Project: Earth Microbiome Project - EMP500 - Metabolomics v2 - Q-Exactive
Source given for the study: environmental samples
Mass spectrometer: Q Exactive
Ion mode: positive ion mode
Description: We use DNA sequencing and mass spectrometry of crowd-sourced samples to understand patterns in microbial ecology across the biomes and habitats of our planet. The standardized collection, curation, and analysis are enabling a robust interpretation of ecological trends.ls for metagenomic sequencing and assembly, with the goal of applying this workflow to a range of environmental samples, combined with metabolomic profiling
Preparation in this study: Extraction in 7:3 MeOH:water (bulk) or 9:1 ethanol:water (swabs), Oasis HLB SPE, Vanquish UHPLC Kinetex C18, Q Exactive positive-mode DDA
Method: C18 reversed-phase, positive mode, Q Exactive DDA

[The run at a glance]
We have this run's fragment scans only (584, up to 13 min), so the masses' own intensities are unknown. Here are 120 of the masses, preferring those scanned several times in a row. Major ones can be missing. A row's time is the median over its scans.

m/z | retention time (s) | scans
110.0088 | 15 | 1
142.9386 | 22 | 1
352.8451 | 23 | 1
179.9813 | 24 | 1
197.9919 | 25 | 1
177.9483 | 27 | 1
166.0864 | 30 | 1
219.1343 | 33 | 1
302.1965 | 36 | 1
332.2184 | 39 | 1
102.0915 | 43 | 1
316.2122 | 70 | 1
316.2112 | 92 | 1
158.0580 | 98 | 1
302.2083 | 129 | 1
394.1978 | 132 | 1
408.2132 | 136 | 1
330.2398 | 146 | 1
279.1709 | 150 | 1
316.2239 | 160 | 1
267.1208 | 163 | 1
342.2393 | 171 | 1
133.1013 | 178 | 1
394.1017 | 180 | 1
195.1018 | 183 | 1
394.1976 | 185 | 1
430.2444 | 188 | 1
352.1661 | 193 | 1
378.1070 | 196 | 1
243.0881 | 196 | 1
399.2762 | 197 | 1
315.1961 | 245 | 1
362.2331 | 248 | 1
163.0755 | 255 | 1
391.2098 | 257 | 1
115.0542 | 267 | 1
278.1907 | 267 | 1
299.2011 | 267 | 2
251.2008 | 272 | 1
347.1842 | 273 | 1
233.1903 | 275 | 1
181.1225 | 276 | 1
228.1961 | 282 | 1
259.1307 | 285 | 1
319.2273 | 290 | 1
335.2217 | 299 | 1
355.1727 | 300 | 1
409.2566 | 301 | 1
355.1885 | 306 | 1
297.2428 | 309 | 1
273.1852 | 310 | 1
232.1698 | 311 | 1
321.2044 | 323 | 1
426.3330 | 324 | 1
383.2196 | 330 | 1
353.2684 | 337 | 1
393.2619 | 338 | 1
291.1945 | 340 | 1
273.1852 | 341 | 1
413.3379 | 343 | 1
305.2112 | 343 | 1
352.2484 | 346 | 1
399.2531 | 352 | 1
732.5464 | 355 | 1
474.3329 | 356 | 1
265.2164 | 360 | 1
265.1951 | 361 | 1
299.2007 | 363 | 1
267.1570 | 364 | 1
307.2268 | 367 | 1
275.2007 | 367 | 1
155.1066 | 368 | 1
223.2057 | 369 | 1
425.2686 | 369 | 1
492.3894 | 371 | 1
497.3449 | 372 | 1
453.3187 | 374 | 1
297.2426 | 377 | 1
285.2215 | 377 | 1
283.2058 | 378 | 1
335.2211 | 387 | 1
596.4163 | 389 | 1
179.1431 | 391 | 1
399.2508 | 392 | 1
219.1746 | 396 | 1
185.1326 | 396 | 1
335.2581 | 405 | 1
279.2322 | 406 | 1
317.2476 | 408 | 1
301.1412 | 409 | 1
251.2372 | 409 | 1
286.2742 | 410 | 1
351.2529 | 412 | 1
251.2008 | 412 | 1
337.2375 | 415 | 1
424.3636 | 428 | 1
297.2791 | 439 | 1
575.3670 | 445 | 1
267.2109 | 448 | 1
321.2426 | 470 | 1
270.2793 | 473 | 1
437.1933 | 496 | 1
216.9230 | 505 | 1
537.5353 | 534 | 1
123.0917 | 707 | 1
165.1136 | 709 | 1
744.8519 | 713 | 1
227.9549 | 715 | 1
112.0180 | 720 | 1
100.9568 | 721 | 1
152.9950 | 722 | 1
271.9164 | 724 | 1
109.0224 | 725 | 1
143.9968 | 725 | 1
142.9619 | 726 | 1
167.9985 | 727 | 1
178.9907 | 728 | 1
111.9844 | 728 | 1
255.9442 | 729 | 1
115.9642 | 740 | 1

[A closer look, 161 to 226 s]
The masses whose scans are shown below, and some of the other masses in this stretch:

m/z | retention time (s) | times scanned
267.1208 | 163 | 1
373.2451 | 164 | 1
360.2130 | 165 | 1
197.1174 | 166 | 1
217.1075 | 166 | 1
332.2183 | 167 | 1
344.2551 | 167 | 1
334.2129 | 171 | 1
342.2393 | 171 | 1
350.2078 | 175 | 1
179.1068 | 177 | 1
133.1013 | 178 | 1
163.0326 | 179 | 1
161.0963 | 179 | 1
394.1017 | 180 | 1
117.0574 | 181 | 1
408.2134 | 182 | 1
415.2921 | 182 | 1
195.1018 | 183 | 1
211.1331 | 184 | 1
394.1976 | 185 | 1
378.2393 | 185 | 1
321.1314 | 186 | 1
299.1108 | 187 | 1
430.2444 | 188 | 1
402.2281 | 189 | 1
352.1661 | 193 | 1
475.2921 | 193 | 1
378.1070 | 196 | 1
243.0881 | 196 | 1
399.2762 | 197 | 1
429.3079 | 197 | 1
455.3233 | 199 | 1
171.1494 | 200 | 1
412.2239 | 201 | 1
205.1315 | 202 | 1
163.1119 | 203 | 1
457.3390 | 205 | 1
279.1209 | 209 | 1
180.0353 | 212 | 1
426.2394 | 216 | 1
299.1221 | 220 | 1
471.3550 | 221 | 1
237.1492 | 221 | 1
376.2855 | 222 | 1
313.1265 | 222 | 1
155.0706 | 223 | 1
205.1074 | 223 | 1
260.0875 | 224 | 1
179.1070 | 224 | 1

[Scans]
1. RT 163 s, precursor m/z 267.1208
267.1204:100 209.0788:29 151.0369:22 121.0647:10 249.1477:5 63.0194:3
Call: Tentative composition C12H20NaO5+.
Structure candidates for C12H20O5 [M+Na]+, most likely first: CC1(C)OCC(C2C3CC2(O)OC(C)(C)O3)O1 11% | other 89%
Assigned peaks: 121.0647 C8H9O+ | 151.0369 C6H8NaO3+ | 209.0788 C9H14NaO4+ | 267.1204 precursor

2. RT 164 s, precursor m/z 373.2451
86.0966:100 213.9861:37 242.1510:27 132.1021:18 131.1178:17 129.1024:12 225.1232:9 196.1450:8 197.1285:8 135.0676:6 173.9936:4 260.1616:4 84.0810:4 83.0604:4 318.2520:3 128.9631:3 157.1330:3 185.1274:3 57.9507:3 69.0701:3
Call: [M+H]+ of C17H32N4O5; a weak lead is Gln-Leu-Ile, CCC(C)C(NC(=O)C(CC(C)C)NC(=O)C(N)CCC(N)=O)C(=O)O or something close to it.
Assigned peaks: 86.0966 C5H12N+ | 129.1024 C6H13N2O+ | 131.1178 C6H15N2O+ | 132.1021 C6H14NO2+ | 135.0676 C6H7N4+ | 196.1450 C10H18N3O+ | 197.1285 C10H17N2O2+ | 225.1232 C11H17N2O3+ | 242.1510 C11H20N3O3+ | 260.1616 C11H22N3O4+

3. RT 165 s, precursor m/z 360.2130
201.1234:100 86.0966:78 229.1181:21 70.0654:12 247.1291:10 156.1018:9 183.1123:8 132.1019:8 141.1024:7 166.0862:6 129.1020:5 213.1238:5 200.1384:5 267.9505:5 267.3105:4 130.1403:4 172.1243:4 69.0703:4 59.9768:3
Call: Ion C16H30N3O6+, likely [M+H]+ of C16H29N3O6; structure open.
Structure candidates for C16H29N3O6 [M+H]+, most likely first: Ile-Asp-Ile, CCC(C)C(N)C(=O)NC(CC(=O)O)C(=O)NC(C(=O)O)C(C)CC 13% | Leu-Asp-Ile, CCC(C)C(NC(=O)C(CC(=O)O)NC(=O)C(N)CC(C)C)C(=O)O 8% | Ile-Asp-Leu, CCC(C)C(N)C(=O)NC(CC(=O)O)C(=O)NC(CC(C)C)C(=O)O 6% | Leu-Asp-Leu, CC(C)CC(N)C(=O)NC(CC(=O)O)C(=O)NC(CC(C)C)C(=O)O 6% | other 67%
Assigned peaks: 70.0654 C4H8N+ | 86.0966 C5H12N+ | 129.1020 C6H13N2O+ | 132.1019 C6H14NO2+ | 141.1024 C7H13N2O+ | 156.1018 C8H14NO2+ | 166.0862 C9H12NO2+ | 183.1123 C9H15N2O2+ | 201.1234 C9H17N2O3+ | 213.1238 C10H17N2O3+ | 229.1181 C10H17N2O4+ | 247.1291 C10H19N2O5+

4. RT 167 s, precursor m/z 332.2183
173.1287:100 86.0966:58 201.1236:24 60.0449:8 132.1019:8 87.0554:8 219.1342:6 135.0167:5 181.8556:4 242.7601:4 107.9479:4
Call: Ion C15H30N3O5+, likely [M+H]+ of C15H29N3O5; structure open. Class: Carboxylic acids and derivatives.
Structure candidates for C15H29N3O5 [M+H]+, most likely first: Ser-Ile-Ile, CCC(C)C(NC(=O)C(NC(=O)C(N)CO)C(C)CC)C(=O)O 16% | Ser-Ile-Leu, CCC(C)C(NC(=O)C(N)CO)C(=O)NC(CC(C)C)C(=O)O 10% | Ser-Leu-Leu, CC(C)CC(NC(=O)C(CC(C)C)NC(=O)C(N)CO)C(=O)O 4% | Ser-Leu-Ile, CCC(C)C(NC(=O)C(CC(C)C)NC(=O)C(N)CO)C(=O)O 4% | other 66%
Assigned peaks: 60.0449 C2H6NO+ | 86.0966 C5H12N+ | 87.0554 C3H7N2O+ | 132.1019 C6H14NO2+ | 173.1287 C8H17N2O2+ | 201.1236 C9H17N2O3+ | 219.1342 C9H19N2O4+

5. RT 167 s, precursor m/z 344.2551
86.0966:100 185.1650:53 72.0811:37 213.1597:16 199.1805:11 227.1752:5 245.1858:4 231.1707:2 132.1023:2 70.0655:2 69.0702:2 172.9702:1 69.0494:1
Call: [M+H]+ of C17H33N3O4; a weak lead is Val-Leu-Ile, CCC(C)C(NC(=O)C(CC(C)C)NC(=O)C(N)C(C)C)C(=O)O or something close to it.
Assigned peaks: 72.0811 C4H10N+ | 86.0966 C5H12N+ | 185.1650 C10H21N2O+ | 199.1805 C11H23N2O+ | 213.1597 C11H21N2O2+ | 227.1752 C12H23N2O2+ | 245.1858 C12H25N2O3+

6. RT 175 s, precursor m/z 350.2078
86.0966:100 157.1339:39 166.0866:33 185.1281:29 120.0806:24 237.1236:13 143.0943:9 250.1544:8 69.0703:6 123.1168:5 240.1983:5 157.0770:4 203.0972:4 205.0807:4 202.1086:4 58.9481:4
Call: [M+H]+ of C18H27N3O4; probably Ile-Ala-Phe, CCC(C)C(N)C(=O)NC(C)C(=O)NC(Cc1ccccc1)C(=O)O or a near isomer.
Assigned peaks: 69.0703 C5H9+ | 86.0966 C5H12N+ | 120.0806 C8H10N+ | 123.1168 C9H15+ | 157.0770 C10H9N2+ | 157.1339 C8H17N2O+ | 166.0866 C9H12NO2+ | 185.1281 C9H17N2O2+ | 237.1236 C12H17N2O3+ | 250.1544 C13H20N3O2+

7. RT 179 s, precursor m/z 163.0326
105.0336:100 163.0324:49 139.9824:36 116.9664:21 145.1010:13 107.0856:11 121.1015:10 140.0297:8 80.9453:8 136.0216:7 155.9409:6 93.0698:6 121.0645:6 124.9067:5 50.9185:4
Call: Tentative composition C8H7N2S+. This ion alone may not settle the call. Some main peaks are unassigned, so the spectrum may be mixed.

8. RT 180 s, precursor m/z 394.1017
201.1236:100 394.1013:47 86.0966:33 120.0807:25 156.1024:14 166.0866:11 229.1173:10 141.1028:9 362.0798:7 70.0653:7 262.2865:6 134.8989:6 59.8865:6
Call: By mass alone: 166.0866 C9H12NO2+, 156.1024 C8H14NO2+, 141.1028 C7H13N2O+, 120.0807 C8H10N+, 86.0966 C5H12N+, 70.0653 C4H8N+. Commonly read as 120.0807 (phenylalanine immonium), 86.0966 (leucine or isoleucine immonium), though other structures fit. Tentative formulas, best first: C18H17N3NaO6+ 0.13.

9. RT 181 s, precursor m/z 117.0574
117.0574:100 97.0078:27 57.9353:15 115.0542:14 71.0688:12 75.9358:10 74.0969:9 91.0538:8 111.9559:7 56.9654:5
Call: Unassigned.

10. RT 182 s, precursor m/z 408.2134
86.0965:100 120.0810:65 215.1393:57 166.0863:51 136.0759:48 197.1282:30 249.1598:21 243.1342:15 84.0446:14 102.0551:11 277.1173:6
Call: [M+H]+ of C20H29N3O6; a weak lead is Glu-Ile-Phe, CCC(C)C(NC(=O)C(N)CCC(=O)O)C(=O)NC(Cc1ccccc1)C(=O)O or something close to it. Class: Polypeptides.
Assigned peaks: 84.0446 C4H6NO+ | 86.0965 C5H12N+ | 102.0551 C4H8NO2+ | 120.0810 C8H10N+ | 136.0759 C8H10NO+ | 166.0863 C9H12NO2+ | 197.1282 C10H17N2O2+ | 215.1393 C10H19N2O3+ | 243.1342 C11H19N2O4+ | 249.1598 C14H21N2O2+

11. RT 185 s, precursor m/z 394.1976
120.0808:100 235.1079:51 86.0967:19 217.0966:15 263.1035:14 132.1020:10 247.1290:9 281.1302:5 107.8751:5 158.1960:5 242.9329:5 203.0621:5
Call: Ion C19H28N3O6+, likely [M+H]+ of C19H27N3O6; structure open. Class: Polypeptides.
Structure candidates for C19H27N3O6 [M+H]+, most likely first: Phe-Asp-Ile, CCC(C)C(NC(=O)C(CC(=O)O)NC(=O)C(N)Cc1ccccc1)C(=O)O 19% | Phe-Asp-Leu, CC(C)CC(NC(=O)C(CC(=O)O)NC(=O)C(N)Cc1ccccc1)C(=O)O 13% | other 68%
Assigned peaks: 86.0967 C5H12N+ | 120.0808 C8H10N+ | 132.1020 C6H14NO2+ | 217.0966 C12H13N2O2+ | 235.1079 C12H15N2O3+ | 247.1290 C10H19N2O5+ | 263.1035 C13H15N2O4+

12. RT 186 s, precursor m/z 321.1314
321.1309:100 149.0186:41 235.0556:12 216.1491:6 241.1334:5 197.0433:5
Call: Tentative composition C15H22NaO6+.

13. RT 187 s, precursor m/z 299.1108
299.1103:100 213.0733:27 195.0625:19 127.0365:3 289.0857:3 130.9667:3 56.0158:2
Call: [M+Na]+ of C12H20O7, probably 3R-[3R-(3R-Hydroxybutyryloxy)-butyryloxy)buteric acid, CC(O)CC(=O)OC(C)CC(=O)OC(C)CC(=O)O.
Structure candidates for C12H20O7 [M+Na]+, most likely first: 3R-[3R-(3R-Hydroxybutyryloxy)-butyryloxy)buteric acid, CC(O)CC(=O)OC(C)CC(=O)OC(C)CC(=O)O 71% | other 29%
Assigned peaks: 127.0365 C4H8NaO3+ | 195.0625 C8H12NaO4+ | 213.0733 C8H14NaO5+ | 299.1103 precursor

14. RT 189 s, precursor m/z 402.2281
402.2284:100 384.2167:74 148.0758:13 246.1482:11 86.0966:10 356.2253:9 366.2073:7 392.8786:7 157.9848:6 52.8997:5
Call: [M+H]+ of C23H31NO5; a weak lead is C=CC1=CC2C3OC4(CCC(O4)C(C)CC(=O)C3O)CC(O)C3=NCCC32CC1 or something close to it.
Structure candidates for C23H31NO5 [M+H]+, most likely first: C=CC1=CC2C3OC4(CCC(O4)C(C)CC(=O)C3O)CC(O)C3=NCCC32CC1 33% | other 67%
Assigned peaks: 86.0966 C5H12N+ | 148.0758 C9H10NO+ | 246.1482 C15H20NO2+ | 366.2073 C23H28NO3+ | 384.2167 C23H30NO4+ | 402.2284 precursor

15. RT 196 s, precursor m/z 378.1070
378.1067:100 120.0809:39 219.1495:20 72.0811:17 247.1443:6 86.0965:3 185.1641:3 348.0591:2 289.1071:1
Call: By mass alone: 120.0809 C8H10N+, 86.0965 C5H12N+, 72.0811 C4H10N+. Commonly read as 120.0809 (phenylalanine immonium), though other structures fit. Tentative formulas, best first: C15H21KN3O6+ 0.10.

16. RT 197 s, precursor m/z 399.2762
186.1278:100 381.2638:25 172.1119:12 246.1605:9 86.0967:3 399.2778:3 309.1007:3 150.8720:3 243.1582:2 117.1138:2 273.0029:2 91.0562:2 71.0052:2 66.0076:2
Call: Tentative composition C23H35N4O2+.
Assigned peaks: 172.1119 C12H14N+ | 186.1278 C13H16N+ | 246.1605 C14H20N3O+ | 399.2778 precursor

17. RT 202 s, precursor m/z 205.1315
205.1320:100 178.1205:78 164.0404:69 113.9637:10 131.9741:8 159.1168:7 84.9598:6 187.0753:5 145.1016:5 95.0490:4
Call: Tentative composition C10H18N2NaO+.

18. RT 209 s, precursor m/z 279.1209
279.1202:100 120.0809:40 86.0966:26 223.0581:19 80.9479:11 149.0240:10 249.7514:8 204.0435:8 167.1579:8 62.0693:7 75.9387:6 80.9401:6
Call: Neutral losses: C4H8 to 223.0581. By mass alone: 120.0809 C8H10N+, 86.0966 C5H12N+. Commonly read as 120.0809 (phenylalanine immonium), 86.0966 (leucine or isoleucine immonium), though other structures fit.

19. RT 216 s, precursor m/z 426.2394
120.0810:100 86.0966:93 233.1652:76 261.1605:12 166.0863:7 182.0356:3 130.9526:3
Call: Ion C24H32N3O4+, likely [M+H]+ of C24H31N3O4; structure open.
Structure candidates for C24H31N3O4 [M+H]+, most likely first: Phe-Leu-Phe, CC(C)CC(NC(=O)C(N)Cc1ccccc1)C(=O)NC(Cc1ccccc1)C(=O)O 25% | Leu-Phe-Phe, CC(C)CC(N)C(=O)NC(Cc1ccccc1)C(=O)NC(Cc1ccccc1)C(=O)O 14% | Phe-Phe-Leu, CC(C)CC(NC(=O)C(Cc1ccccc1)NC(=O)C(N)Cc1ccccc1)C(=O)O 4% | Phe-Ile-Phe, CCC(C)C(NC(=O)C(N)Cc1ccccc1)C(=O)NC(Cc1ccccc1)C(=O)O 3% | other 54%
Assigned peaks: 86.0966 C5H12N+ | 120.0810 C8H10N+ | 166.0863 C9H12NO2+ | 233.1652 C14H21N2O+ | 261.1605 C15H21N2O2+

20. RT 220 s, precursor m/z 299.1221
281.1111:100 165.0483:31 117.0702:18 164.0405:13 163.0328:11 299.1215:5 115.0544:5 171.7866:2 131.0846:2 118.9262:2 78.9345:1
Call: Tentatively Cc1ccc2nc(SCC(C)(O)c3ccccc3)[nH]c2c1 (C17H18N2OS, [M+H]+).
Structure candidates for C17H18N2OS [M+H]+, most likely first: Cc1ccc2nc(SCC(C)(O)c3ccccc3)[nH]c2c1 62% | other 38%
Assigned peaks: 115.0544 C9H7+ | 117.0702 C9H9+ | 163.0328 C8H7N2S+ | 164.0405 C8H8N2S+• | 165.0483 C8H9N2S+ | 281.1111 C17H17N2S+ | 299.1215 precursor

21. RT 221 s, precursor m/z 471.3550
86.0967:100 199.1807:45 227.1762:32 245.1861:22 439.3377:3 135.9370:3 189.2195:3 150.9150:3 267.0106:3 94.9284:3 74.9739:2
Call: Ion C24H47N4O5+, likely [M+H]+ of C24H46N4O5; structure open.
Assigned peaks: 86.0967 C5H12N+ | 199.1807 C11H23N2O+ | 227.1762 C12H23N2O2+ | 245.1861 C12H25N2O3+

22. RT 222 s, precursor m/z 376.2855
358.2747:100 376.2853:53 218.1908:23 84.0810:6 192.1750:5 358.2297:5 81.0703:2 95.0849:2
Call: Ion C23H38NO3+, likely [M+H]+ of C23H37NO3; structure open.
Structure candidates for C23H37NO3 [M+H]+, most likely first: COC(=O)CCC12C3CCCC4(O)C3CC3CN4C1C(C(C)C)CCC32C 19% | other 81%
Assigned peaks: 84.0810 C5H10N+ | 192.1750 C13H22N+ | 218.1908 C15H24N+ | 358.2747 C23H36NO2+ | 376.2853 precursor

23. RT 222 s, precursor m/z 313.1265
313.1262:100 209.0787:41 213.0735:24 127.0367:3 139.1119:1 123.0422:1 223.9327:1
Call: Tentatively COC(=O)CC(C)OC(=O)CC(C)OC(=O)CC(C)O (C13H22O7, [M+Na]+).
Structure candidates for C13H22O7 [M+Na]+, most likely first: COC(=O)CC(C)OC(=O)CC(C)OC(=O)CC(C)O 61% | other 39%
Assigned peaks: 127.0367 C4H8NaO3+ | 209.0787 C9H14NaO4+ | 213.0735 C8H14NaO5+ | 313.1262 precursor

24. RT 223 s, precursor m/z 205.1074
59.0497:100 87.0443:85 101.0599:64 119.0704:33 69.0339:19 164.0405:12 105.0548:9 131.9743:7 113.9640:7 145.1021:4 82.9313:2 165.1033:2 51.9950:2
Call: Ion C9H17O5+, likely [M+H]+ of C9H16O5; structure open.
Structure candidates for C9H16O5 [M+H]+, most likely first: [(2R)-4-methoxy-4-oxobutan-2-yl] (3R)-3-hydroxybutanoate, COC(=O)CC(C)OC(=O)CC(C)O (in silico) 11% | other 89%
Assigned peaks: 59.0497 C3H7O+ | 69.0339 C4H5O+ | 87.0443 C4H7O2+ | 101.0599 C5H9O2+ | 105.0548 C4H9O3+ | 119.0704 C5H11O3+

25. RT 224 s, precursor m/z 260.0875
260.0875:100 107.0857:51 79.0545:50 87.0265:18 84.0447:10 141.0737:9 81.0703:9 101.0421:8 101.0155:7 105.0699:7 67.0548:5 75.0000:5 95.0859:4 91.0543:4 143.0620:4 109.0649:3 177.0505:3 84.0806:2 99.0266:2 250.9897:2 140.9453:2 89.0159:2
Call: By mass alone: 109.0649 C7H9O+, 107.0857 C8H11+, 105.0699 C8H9+, 91.0543 C7H7+, 84.0447 C4H6NO+, 81.0703 C6H9+, 79.0545 C6H7+, 67.0548 C5H7+. Commonly read as 84.0447 (glutamate or glutamine fragment), though other structures fit. Tentative formulas, best first: C12H19ClNOS+ 0.38.

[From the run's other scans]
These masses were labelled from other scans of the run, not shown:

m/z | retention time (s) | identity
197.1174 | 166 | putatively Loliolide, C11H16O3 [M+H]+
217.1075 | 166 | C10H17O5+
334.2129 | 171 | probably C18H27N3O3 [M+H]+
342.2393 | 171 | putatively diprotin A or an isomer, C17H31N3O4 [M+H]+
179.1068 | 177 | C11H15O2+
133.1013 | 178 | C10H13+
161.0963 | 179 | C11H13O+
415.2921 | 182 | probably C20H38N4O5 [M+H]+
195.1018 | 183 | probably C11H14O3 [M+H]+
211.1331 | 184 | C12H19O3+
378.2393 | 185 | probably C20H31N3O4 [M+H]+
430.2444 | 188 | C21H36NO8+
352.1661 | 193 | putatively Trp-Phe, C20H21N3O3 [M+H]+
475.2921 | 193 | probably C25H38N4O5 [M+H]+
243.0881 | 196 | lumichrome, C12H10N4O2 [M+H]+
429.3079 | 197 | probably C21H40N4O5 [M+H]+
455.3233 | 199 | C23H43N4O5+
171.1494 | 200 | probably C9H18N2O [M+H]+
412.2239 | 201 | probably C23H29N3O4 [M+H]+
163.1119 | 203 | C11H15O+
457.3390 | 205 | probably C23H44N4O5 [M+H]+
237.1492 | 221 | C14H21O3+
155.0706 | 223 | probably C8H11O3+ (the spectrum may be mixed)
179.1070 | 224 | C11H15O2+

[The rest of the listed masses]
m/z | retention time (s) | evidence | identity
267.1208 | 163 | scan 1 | tentatively C12H20NaO5+
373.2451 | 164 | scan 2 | tentatively Gln-Leu-Ile or an isomer, C17H32N4O5 [M+H]+
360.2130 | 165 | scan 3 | probably C16H29N3O6 [M+H]+
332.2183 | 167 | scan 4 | probably C15H29N3O5 [M+H]+
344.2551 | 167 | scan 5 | tentatively Val-Leu-Ile or an isomer, C17H33N3O4 [M+H]+
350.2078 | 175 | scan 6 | likely Ile-Ala-Phe or an isomer, C18H27N3O4 [M+H]+
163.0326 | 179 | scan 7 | tentatively C8H7N2S+ (the spectrum may be mixed)
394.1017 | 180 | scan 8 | unassigned
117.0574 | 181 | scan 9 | unassigned
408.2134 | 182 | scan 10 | tentatively Glu-Ile-Phe or an isomer, C20H29N3O6 [M+H]+
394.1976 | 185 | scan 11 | probably C19H27N3O6 [M+H]+
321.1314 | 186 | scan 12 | tentatively C15H22NaO6+
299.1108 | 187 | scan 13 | likely 3R-[3R-(3R-Hydroxybutyryloxy)-butyryloxy)buteric acid, C12H20O7 [M+Na]+
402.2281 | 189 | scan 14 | tentatively C=CC1=CC2C3OC4(CCC(O4)C(C)CC(=O)C3O)CC(O)C3=NCCC32CC1 or an isomer, C23H31NO5 [M+H]+
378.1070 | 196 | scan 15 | unassigned
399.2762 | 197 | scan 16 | tentatively C23H35N4O2+
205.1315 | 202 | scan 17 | tentatively C10H18N2NaO+
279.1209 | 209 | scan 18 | unassigned
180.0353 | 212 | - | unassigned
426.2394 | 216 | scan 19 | probably C24H31N3O4 [M+H]+
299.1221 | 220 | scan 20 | tentatively Cc1ccc2nc(SCC(C)(O)c3ccccc3)[nH]c2c1, C17H18N2OS [M+H]+
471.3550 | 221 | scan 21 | probably C24H46N4O5 [M+H]+
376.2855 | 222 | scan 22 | probably C23H37NO3 [M+H]+
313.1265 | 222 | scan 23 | tentatively COC(=O)CC(C)OC(=O)CC(C)OC(=O)CC(C)O, C13H22O7 [M+Na]+
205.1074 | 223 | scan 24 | probably C9H16O5 [M+H]+
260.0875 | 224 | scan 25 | unassigned